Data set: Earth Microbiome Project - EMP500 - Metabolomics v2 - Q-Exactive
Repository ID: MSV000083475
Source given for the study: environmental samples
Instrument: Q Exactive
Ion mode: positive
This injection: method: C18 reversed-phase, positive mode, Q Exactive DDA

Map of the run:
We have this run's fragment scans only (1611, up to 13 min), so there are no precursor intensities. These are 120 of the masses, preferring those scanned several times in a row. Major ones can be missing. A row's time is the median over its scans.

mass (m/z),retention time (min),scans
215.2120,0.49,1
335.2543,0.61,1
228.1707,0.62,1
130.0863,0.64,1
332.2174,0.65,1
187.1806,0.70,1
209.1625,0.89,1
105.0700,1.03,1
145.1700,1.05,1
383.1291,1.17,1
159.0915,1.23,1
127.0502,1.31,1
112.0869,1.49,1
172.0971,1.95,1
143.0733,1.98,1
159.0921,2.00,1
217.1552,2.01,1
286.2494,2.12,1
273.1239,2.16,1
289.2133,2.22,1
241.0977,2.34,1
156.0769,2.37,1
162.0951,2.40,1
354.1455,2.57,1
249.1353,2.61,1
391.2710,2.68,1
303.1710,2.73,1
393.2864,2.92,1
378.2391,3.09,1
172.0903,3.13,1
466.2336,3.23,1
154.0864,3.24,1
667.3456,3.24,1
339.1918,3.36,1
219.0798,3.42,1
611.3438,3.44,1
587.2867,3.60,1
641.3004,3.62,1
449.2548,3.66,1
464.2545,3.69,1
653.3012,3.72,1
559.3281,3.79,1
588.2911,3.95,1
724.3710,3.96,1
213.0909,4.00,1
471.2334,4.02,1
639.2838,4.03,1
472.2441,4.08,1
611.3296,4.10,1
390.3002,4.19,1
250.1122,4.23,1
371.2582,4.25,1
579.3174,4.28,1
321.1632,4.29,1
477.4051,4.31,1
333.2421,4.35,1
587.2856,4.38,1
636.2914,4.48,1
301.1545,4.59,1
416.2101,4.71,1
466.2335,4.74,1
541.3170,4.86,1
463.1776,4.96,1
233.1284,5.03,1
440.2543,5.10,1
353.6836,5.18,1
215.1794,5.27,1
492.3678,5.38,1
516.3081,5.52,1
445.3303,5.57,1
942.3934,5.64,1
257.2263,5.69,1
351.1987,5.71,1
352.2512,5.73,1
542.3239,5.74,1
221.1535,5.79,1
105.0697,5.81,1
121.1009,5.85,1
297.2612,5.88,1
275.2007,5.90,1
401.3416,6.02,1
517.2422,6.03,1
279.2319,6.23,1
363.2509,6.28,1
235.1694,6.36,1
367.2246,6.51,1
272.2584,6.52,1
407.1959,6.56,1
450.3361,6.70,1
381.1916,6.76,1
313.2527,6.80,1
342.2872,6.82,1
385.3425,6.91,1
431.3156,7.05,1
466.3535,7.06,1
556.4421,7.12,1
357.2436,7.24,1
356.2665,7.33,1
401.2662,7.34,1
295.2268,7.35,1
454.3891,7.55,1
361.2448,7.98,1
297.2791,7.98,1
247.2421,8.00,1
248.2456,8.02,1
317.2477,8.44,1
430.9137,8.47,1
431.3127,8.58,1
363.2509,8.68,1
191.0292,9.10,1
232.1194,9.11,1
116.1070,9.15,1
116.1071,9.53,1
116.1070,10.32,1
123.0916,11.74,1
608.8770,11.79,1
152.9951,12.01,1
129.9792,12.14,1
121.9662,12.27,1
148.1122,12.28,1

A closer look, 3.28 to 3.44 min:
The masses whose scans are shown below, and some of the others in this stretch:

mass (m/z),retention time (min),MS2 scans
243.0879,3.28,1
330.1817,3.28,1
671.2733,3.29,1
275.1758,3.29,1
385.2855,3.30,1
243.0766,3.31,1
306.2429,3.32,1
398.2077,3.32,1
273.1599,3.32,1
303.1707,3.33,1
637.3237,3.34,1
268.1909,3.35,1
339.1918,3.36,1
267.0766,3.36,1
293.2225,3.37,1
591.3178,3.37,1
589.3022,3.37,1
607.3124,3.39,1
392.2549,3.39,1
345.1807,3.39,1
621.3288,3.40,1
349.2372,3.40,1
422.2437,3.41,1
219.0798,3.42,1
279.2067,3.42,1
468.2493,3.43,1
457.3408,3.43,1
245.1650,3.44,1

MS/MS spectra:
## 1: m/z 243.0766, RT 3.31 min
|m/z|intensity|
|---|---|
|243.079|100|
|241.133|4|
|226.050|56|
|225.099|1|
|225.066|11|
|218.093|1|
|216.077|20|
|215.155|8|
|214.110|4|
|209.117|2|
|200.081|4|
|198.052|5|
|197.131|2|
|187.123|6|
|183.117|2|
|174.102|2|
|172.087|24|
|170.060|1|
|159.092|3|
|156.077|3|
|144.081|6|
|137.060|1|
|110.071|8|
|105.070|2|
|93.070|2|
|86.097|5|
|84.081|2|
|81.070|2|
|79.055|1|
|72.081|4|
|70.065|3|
Losses from the precursor: NH3 to 226.050, H2O to 225.066. Small ions: 144.081 C10H10N+, 110.071 C5H8N3+. No formula scored well. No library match.

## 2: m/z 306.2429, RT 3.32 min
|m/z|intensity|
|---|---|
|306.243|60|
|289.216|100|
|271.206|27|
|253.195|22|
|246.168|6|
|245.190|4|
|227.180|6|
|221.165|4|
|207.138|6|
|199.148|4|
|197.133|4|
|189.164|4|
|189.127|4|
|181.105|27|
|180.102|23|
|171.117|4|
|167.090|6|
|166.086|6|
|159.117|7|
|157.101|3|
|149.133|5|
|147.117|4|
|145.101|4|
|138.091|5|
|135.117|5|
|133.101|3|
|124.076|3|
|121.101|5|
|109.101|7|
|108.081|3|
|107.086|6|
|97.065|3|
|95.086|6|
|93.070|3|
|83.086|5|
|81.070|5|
Composition C19H32NO2+; not identified further. (p = 1.00).
Peak formulas, by exact mass:
306.243: C19H32NO2+ precursor
289.216: C19H29O2+ loss of NH3
271.206: C19H27O+ loss of H2O + NH3
253.195: C19H25+ loss of 2 H2O + NH3
245.190: C17H25O+ loss of C2H7NO
227.180: C17H23+
207.138: C13H19O2+ loss of C6H13N
180.102: C10H14NO2+
166.086: C9H12NO2+
159.117: C12H15+
149.133: C11H17+
147.117: C11H15+
145.101: C11H13+
135.117: C10H15+
121.101: C9H13+
109.101: C8H13+
107.086: C8H11+
95.086: C7H11+
83.086: C6H11+
81.070: C6H9+

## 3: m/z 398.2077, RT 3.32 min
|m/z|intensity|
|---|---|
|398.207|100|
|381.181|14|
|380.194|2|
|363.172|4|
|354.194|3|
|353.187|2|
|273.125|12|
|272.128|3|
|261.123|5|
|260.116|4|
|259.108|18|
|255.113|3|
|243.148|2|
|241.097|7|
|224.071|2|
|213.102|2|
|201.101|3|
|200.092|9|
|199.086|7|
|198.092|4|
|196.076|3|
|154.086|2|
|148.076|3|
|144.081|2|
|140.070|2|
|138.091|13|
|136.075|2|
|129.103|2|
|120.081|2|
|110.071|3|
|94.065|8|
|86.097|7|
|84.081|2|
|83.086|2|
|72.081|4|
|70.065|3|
Likely formula C22H27N3O4 ([M+H]+, ion C22H28N3O4+). (p = 0.74).
Peak formulas, by exact mass:
398.207: C22H28N3O4+ precursor
381.181: C22H25N2O4+ loss of NH3
354.194: C21H26N2O3+•
353.187: C21H25N2O3+ loss of CH3NO
272.128: C16H18NO3+
261.123: C14H17N2O3+
260.116: C14H16N2O3+•
259.108: C14H15N2O3+
255.113: C15H15N2O2+
243.148: C15H19N2O+
241.097: C14H13N2O2+
224.071: C14H10NO2+
213.102: C13H13N2O+
200.092: C9H14NO4+
199.086: C12H11N2O+
198.092: C13H12NO+
196.076: C13H10NO+
154.086: C8H12NO2+
148.076: C9H10NO+
144.081: C10H10N+
140.070: C7H10NO2+
138.091: C8H12NO+
136.075: C8H10NO+
129.103: C6H13N2O+
120.081: C8H10N+
110.071: C5H8N3+
94.065: C6H8N+
86.097: C5H12N+
84.081: C5H10N+
83.086: C6H11+
72.081: C4H10N+
70.065: C4H8N+

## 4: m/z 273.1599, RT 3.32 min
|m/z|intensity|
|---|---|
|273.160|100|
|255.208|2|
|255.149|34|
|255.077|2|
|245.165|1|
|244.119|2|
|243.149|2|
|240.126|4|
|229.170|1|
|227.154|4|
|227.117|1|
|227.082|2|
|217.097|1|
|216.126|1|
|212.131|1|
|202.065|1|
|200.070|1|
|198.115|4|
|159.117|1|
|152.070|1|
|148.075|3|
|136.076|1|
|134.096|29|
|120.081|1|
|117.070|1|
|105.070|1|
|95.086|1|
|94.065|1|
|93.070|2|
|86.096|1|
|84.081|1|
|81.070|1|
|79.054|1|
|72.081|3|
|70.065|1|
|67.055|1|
Composition C16H21N2O2+; not identified further. (p = 0.97).
Peak formulas, by exact mass:
273.160: C16H21N2O2+ precursor
255.149: C16H19N2O+ loss of H2O
245.165: C15H21N2O+ loss of CO
243.149: C15H19N2O+ loss of CH2O
240.126: C15H16N2O+•
227.154: C15H19N2+ loss of CH2O2
198.115: C13H14N2+•
152.070: C8H10NO2+
148.075: C9H10NO+
134.096: C9H12N+
117.070: C9H9+
93.070: C7H9+
72.081: C4H10N+

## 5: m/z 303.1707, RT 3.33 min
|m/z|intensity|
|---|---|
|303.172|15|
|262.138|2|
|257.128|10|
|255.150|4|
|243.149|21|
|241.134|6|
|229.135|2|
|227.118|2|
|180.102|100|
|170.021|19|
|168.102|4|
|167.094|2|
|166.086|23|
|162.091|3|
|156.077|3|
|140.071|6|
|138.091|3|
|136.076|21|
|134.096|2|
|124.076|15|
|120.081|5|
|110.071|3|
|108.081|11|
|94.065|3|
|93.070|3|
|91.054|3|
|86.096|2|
Tentative composition C17H23N2O3+. (p = 0.55).
Candidates for C17H22N2O3 [M+H]+, with the chance of each:
CCOC(=O)c1[nH]c(C)c(CNc2cccc(OC)c2)c1C (8%)
CCCn1c(C)cc(=O)c(O)c1CNc1ccc(OC)cc1 (6%)
something else (86%)
Peak formulas, by exact mass:
303.172: C17H23N2O3+ precursor
257.128: C15H17N2O2+ loss of C2H6O
243.149: C15H19N2O+ loss of C2H4O2
241.134: C15H17N2O+ loss of C2H6O2
180.102: C10H14NO2+
168.102: C9H14NO2+
166.086: C9H12NO2+
140.071: C7H10NO2+
136.076: C8H10NO+
124.076: C7H10NO+
120.081: C8H10N+
108.081: C7H10N+

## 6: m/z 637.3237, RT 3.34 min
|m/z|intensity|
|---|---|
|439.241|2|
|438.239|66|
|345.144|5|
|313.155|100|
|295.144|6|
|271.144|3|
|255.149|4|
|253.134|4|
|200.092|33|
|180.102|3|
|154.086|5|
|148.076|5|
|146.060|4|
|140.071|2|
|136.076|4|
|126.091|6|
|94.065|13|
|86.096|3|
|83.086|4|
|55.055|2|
Likely formula C17H22N2O4 ([2M+H]+, ion C34H45N4O8+). This ion alone may not settle the call. (p = 0.75).
Peak formulas, by exact mass:
438.239: C25H32N3O4+
345.144: C18H21N2O5+
313.155: C18H21N2O3+
295.144: C18H19N2O2+
255.149: C16H19N2O+
253.134: C16H17N2O+
200.092: C9H14NO4+
154.086: C8H12NO2+
148.076: C9H10NO+
126.091: C7H12NO+
94.065: C6H8N+

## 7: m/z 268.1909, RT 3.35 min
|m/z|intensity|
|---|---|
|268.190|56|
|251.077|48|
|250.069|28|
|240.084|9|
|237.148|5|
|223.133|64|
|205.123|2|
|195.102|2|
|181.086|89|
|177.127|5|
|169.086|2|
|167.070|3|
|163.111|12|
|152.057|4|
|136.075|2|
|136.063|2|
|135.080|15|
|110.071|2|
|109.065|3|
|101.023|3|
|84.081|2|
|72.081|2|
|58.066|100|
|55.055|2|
Composition C15H26NO3+; not identified further. (p = 0.98).
Peak formulas, by exact mass:
268.190: C15H26NO3+ precursor
237.148: C14H21O3+ loss of CH5N
223.133: C13H19O3+ loss of C2H7N
181.086: C10H13O3+ loss of C5H13N
177.127: C12H17O+ loss of C3H9NO2
163.111: C11H15O+
135.080: C9H11O+
58.066: C3H8N+

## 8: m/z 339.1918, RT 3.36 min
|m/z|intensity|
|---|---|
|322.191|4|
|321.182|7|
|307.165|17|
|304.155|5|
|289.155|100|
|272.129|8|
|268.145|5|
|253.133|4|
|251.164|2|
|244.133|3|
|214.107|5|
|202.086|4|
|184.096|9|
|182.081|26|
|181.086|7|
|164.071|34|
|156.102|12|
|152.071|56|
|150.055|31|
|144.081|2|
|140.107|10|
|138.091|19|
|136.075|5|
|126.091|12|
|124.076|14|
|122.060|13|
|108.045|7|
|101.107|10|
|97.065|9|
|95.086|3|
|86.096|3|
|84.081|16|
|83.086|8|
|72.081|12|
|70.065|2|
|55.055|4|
Formula C17H26N2O5 ([M+H]+), rings plus double bonds: 6. No structure assigned.
Peak formulas, by exact mass:
307.165: C16H23N2O4+ loss of CH4O
304.155: C17H22NO4+ loss of H2O + NH3
289.155: C16H21N2O3+
272.129: C16H18NO3+
253.133: C16H17N2O+
214.107: C10H16NO4+
184.096: C9H14NO3+
182.081: C9H12NO3+
181.086: C10H13O3+
164.071: C9H10NO2+
156.102: C8H14NO2+
152.071: C8H10NO2+
150.055: C8H8NO2+
140.107: C8H14NO+
138.091: C8H12NO+
136.075: C8H10NO+
126.091: C7H12NO+
124.076: C7H10NO+
122.060: C7H8NO+
108.045: C6H6NO+
101.107: C5H13N2+
97.065: C6H9O+
84.081: C5H10N+
83.086: C6H11+
72.081: C4H10N+

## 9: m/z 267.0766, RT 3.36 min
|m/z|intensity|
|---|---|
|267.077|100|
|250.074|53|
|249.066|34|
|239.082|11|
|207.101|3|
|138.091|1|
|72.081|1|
Likely formula C15H10N2O3 ([M+H]+, ion C15H11N2O3+). (p = 0.97).
Candidates for C15H10N2O3 [M+H]+, with the chance of each:
COc1ccc2c3cc[n+]([O-])c4ccc(=O)n(c2c1)c34 (4%)
2,12-dihydroxybenzimidazolo[2,1-a]isoquinolin-3-one, O=c1cc2ccn3c4ccccc4n(O)c3c-2cc1O (4%)
[O-][n+]1c2c(O)cccc2cc2c1c1ccccc1n2O (in silico) (3%)
something else (89%)
Peak formulas, by exact mass:
267.077: C15H11N2O3+ precursor
250.074: C15H10N2O2+•
249.066: C15H9N2O2+ loss of H2O
239.082: C14H11N2O2+ loss of CO

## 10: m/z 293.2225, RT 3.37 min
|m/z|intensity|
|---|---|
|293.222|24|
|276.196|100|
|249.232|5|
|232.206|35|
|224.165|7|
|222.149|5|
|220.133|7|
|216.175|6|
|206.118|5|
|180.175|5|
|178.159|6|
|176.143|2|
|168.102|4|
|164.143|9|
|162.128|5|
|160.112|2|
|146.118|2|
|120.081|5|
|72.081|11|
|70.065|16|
Likely formula C17H28N2O2 ([M+H]+, ion C17H29N2O2+). (p = 0.83).
Peak formulas, by exact mass:
293.222: C17H29N2O2+ precursor
276.196: C17H26NO2+ loss of NH3
249.232: C16H29N2+ loss of CO2
232.206: C16H26N+ loss of CH3NO2
224.165: C13H22NO2+ loss of C4H7N
222.149: C13H20NO2+ loss of C4H9N
220.133: C13H18NO2+ loss of C4H11N
216.175: C15H22N+ loss of C2H7NO2
206.118: C12H16NO2+ loss of C5H13N
180.175: C12H22N+
178.159: C12H20N+
168.102: C9H14NO2+
164.143: C11H18N+
162.128: C11H16N+
120.081: C8H10N+
72.081: C4H10N+
70.065: C4H8N+

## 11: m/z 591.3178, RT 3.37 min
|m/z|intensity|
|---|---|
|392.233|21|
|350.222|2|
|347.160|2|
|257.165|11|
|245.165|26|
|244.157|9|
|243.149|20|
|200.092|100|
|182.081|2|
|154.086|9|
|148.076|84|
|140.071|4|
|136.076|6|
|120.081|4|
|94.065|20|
Likely formula C33H42N4O6 ([M+H]+, ion C33H43N4O6+). (p = 0.71). Likely class: Tetrapyrroles and derivatives.
Peak formulas, by exact mass:
392.233: C24H30N3O2+
257.165: C16H21N2O+
245.165: C15H21N2O+
243.149: C15H19N2O+
200.092: C9H14NO4+
154.086: C8H12NO2+
148.076: C9H10NO+
136.076: C8H10NO+
120.081: C8H10N+
94.065: C6H8N+

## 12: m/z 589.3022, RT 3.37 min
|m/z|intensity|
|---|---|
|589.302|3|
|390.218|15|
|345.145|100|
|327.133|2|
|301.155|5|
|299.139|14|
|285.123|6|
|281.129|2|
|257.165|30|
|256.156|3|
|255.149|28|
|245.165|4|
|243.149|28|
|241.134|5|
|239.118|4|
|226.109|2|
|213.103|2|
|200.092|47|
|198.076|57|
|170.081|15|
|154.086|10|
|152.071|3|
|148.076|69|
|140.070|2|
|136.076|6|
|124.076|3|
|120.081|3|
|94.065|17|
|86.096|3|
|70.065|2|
Tentatively C=CC1=C(C)C(=O)NC1Cc1[nH]c(Cc2[nH]c3c(c2C)C(=O)CC3=C2NC(C(=O)O)C(C)C2CCC(=O)O)c(CC)c1C or a related isomer (C33H40N4O6, [M+H]+). (p = 0.51). Likely class: Tetrapyrroles and derivatives.
Candidates for C33H40N4O6 [M+H]+, with the chance of each:
C=CC1=C(C)C(=O)NC1Cc1[nH]c(Cc2[nH]c3c(c2C)C(=O)CC3=C2NC(C(=O)O)C(C)C2CCC(=O)O)c(CC)c1C (22%)
C=CC1=C(C)C(=O)NC1Cc1[nH]c(Cc2[nH]c3c(c2C)C(=O)CC3=C2NC(CC(=O)O)C(C)C2CC(=O)O)c(CC)c1C (4%)
something else (74%)
Peak formulas, by exact mass:
589.302: C33H41N4O6+ precursor
390.218: C24H28N3O2+
345.145: C18H21N2O5+
301.155: C17H21N2O3+
299.139: C17H19N2O3+
285.123: C16H17N2O3+
257.165: C16H21N2O+
255.149: C16H19N2O+
245.165: C15H21N2O+
243.149: C15H19N2O+
241.134: C15H17N2O+
239.118: C15H15N2O+
200.092: C9H14NO4+
198.076: C9H12NO4+
170.081: C8H12NO3+
154.086: C8H12NO2+
148.076: C9H10NO+
136.076: C8H10NO+
94.065: C6H8N+

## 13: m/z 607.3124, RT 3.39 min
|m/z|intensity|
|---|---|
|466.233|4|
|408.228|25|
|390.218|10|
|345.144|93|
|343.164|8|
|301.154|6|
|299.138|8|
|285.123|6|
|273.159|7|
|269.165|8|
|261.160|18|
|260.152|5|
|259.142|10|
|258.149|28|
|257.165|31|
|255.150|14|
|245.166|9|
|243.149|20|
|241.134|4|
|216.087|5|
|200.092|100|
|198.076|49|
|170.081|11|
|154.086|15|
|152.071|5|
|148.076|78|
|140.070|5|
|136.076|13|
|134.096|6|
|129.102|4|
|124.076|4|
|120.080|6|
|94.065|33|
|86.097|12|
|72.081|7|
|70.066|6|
Tentatively C=CC1=C(C)C(Cc2[nH]c(Cc3[nH]c(C=C4NC(=O)C(C)C4CC)c(C)c3CC(O)C(=O)O)c(CCC(=O)O)c2C)NC1=O or a related isomer (C33H42N4O7, [M+H]+). (p = 0.52). Likely class: Tetrapyrroles and derivatives.
Peak formulas, by exact mass:
466.233: C26H32N3O5+
408.228: C24H30N3O3+
390.218: C24H28N3O2+
345.144: C18H21N2O5+
301.154: C17H21N2O3+
285.123: C16H17N2O3+
273.159: C16H21N2O2+
269.165: C17H21N2O+
261.160: C15H21N2O2+
258.149: C16H20NO2+
257.165: C16H21N2O+
255.150: C16H19N2O+
245.166: C15H21N2O+
243.149: C15H19N2O+
241.134: C15H17N2O+
216.087: C9H14NO5+
200.092: C9H14NO4+
198.076: C9H12NO4+
170.081: C8H12NO3+
154.086: C8H12NO2+
152.071: C8H10NO2+
148.076: C9H10NO+
140.070: C7H10NO2+
136.076: C8H10NO+
134.096: C9H12N+
124.076: C7H10NO+
120.080: C8H10N+
94.065: C6H8N+
86.097: C5H12N+
72.081: C4H10N+
70.066: C4H8N+

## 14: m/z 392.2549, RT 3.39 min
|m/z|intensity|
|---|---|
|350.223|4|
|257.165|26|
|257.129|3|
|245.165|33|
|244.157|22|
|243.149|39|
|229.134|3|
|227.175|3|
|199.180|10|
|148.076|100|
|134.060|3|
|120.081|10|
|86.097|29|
Tentatively Leu-Leu-Phe, CC(C)CC(N)C(=O)NC(CC(C)C)C(=O)NC(Cc1ccccc1)C(=O)O or a related isomer (C21H33N3O4, [M+H]+). (p = 0.51). Likely class: Polypeptides. A better scan would help confirm this.
Candidates for C21H33N3O4 [M+H]+, with the chance of each:
Leu-Leu-Phe, CC(C)CC(N)C(=O)NC(CC(C)C)C(=O)NC(Cc1ccccc1)C(=O)O (17%)
Ile-Leu-Phe, CCC(C)C(N)C(=O)NC(CC(C)C)C(=O)NC(Cc1ccccc1)C(=O)O (4%)
Leu-Ile-Phe, CCC(C)C(NC(=O)C(N)CC(C)C)C(=O)NC(Cc1ccccc1)C(=O)O (4%)
Ile-Ile-Phe, CCC(C)C(N)C(=O)NC(C(=O)NC(Cc1ccccc1)C(=O)O)C(C)CC (3%)
something else (72%)
Peak formulas, by exact mass:
257.165: C16H21N2O+
245.165: C15H21N2O+
244.157: C15H20N2O+•
243.149: C15H19N2O+
199.180: C11H23N2O+
148.076: C9H10NO+
120.081: C8H10N+
86.097: C5H12N+

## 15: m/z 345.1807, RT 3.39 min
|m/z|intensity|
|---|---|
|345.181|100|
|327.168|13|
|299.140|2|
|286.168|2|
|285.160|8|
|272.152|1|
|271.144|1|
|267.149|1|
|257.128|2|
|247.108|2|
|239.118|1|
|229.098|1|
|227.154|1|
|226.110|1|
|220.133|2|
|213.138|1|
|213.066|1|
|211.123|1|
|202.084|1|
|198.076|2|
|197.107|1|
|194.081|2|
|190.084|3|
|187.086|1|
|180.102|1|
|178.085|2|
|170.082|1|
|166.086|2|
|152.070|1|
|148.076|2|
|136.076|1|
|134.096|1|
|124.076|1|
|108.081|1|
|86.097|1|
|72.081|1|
Tentative composition C19H25N2O4+. The call may need more than this one scan. (p = 0.66).
Peak formulas, by exact mass:
345.181: C19H25N2O4+ precursor
299.140: C17H19N2O3+ loss of C2H6O
286.168: C17H22N2O2+•
285.160: C17H21N2O2+ loss of C2H4O2
271.144: C16H19N2O2+ loss of C3H6O2
267.149: C17H19N2O+ loss of C2H6O3
257.128: C15H17N2O2+ loss of C4H8O2
247.108: C13H15N2O3+ loss of C6H10O
239.118: C15H15N2O+
229.098: C13H13N2O2+
227.154: C15H19N2+
220.133: C13H18NO2+
213.138: C14H17N2+
213.066: C12H9N2O2+
211.123: C14H15N2+
198.076: C9H12NO4+
197.107: C13H13N2+
194.081: C10H12NO3+
187.086: C11H11N2O+
180.102: C10H14NO2+
170.082: C8H12NO3+
166.086: C9H12NO2+
152.070: C8H10NO2+
148.076: C9H10NO+
136.076: C8H10NO+
134.096: C9H12N+
124.076: C7H10NO+
108.081: C7H10N+
86.097: C5H12N+
72.081: C4H10N+

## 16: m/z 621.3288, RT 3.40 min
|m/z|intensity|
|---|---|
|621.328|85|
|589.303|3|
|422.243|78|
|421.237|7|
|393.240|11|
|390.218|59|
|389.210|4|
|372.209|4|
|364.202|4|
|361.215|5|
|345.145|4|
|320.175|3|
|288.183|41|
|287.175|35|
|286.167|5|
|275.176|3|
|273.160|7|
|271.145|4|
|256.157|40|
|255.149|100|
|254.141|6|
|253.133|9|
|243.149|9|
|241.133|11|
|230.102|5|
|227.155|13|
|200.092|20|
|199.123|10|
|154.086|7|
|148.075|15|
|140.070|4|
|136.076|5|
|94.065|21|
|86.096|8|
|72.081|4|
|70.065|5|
Small ions: 154.086 C8H12NO2+, 136.076 C8H10NO+, 94.065 C6H8N+, 86.096 C5H12N+, 70.065 C4H8N+. Formula candidates: C34H45N4O7+, score 0.08. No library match.

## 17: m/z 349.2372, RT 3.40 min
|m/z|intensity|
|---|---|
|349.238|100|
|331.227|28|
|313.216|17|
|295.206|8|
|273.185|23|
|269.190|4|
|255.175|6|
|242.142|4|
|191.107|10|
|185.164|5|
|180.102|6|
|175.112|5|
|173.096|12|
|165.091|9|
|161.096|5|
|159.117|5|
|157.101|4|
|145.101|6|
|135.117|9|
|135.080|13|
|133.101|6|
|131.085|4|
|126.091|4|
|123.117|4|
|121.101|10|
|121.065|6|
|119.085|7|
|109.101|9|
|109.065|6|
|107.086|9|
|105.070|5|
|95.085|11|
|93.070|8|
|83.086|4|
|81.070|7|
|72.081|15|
Losses from the precursor: H2O to 331.227, 2 H2O to 313.216, 3 H2O to 295.206. Small ions: 159.117 C12H15+, 157.101 C12H13+, 145.101 C11H13+, 135.117 C10H15+, 135.080 C9H11O+, 133.101 C10H13+, 131.085 C10H11+, 126.091 C7H12NO+, 123.117 C9H15+, 121.101 C9H13+, 121.065 C8H9O+, 119.085 C9H11+, 109.101 C8H13+, 109.065 C7H9O+, 107.086 C8H11+, 105.070 C8H9+, 95.085 C7H11+, 93.070 C7H9+, 83.086 C6H11+, 81.070 C6H9+, 72.081 C4H10N+. No formula scored well. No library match.

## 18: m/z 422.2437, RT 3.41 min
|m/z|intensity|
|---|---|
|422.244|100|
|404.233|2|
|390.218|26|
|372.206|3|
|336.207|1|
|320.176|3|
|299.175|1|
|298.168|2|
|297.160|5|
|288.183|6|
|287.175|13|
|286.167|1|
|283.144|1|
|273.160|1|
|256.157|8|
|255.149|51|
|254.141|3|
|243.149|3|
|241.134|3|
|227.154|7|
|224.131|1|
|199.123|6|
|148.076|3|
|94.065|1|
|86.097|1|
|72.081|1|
Composition C25H32N3O3+; not identified further. (p = 0.99).
Peak formulas, by exact mass:
422.244: C25H32N3O3+ precursor
390.218: C24H28N3O2+ loss of CH4O
372.206: C24H26N3O+
320.176: C20H22N3O+
297.160: C18H21N2O2+
288.183: C17H24N2O2+•
287.175: C17H23N2O2+
256.157: C16H20N2O+•
255.149: C16H19N2O+
243.149: C15H19N2O+
241.134: C15H17N2O+
227.154: C15H19N2+
199.123: C13H15N2+
148.076: C9H10NO+

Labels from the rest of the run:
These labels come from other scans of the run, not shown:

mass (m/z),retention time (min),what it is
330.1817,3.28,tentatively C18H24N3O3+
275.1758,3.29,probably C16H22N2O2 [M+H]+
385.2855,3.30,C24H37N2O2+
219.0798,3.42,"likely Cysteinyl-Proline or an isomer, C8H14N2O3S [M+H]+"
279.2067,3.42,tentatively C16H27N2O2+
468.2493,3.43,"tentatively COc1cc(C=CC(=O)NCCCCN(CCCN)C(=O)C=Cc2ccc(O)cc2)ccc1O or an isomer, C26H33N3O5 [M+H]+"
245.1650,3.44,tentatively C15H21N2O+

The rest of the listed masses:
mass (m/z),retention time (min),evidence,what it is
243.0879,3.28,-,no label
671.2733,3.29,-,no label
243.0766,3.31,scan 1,no label
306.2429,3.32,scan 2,C19H32NO2+
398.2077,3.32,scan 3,probably C22H27N3O4 [M+H]+
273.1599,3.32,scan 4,C16H21N2O2+
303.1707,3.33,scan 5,tentatively C17H23N2O3+
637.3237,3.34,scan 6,probably C17H22N2O4 [2M+H]+
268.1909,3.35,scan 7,C15H26NO3+
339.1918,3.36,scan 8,probably C17H26N2O5 [M+H]+
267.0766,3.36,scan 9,probably C15H10N2O3 [M+H]+
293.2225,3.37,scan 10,probably C17H28N2O2 [M+H]+
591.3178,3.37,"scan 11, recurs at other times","probably C33H42N4O6 [M+H]+ (perhaps background, or a peak's tail)"
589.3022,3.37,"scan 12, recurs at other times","tentatively C=CC1=C(C)C(=O)NC1Cc1[nH]c(Cc2[nH]c3c(c2C)C(=O)CC3=C2NC(C(=O)O)C(C)C2CCC(=O)O)c(CC)c1C or an isomer, C33H40N4O6 [M+H]+ (perhaps background, or a peak's tail)"
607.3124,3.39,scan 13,"tentatively C=CC1=C(C)C(Cc2[nH]c(Cc3[nH]c(C=C4NC(=O)C(C)C4CC)c(C)c3CC(O)C(=O)O)c(CCC(=O)O)c2C)NC1=O or an isomer, C33H42N4O7 [M+H]+"
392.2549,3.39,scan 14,"tentatively Leu-Leu-Phe or an isomer, C21H33N3O4 [M+H]+"
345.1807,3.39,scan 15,tentatively C19H25N2O4+
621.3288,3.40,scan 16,no label
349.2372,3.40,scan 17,no label
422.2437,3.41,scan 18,C25H32N3O3+
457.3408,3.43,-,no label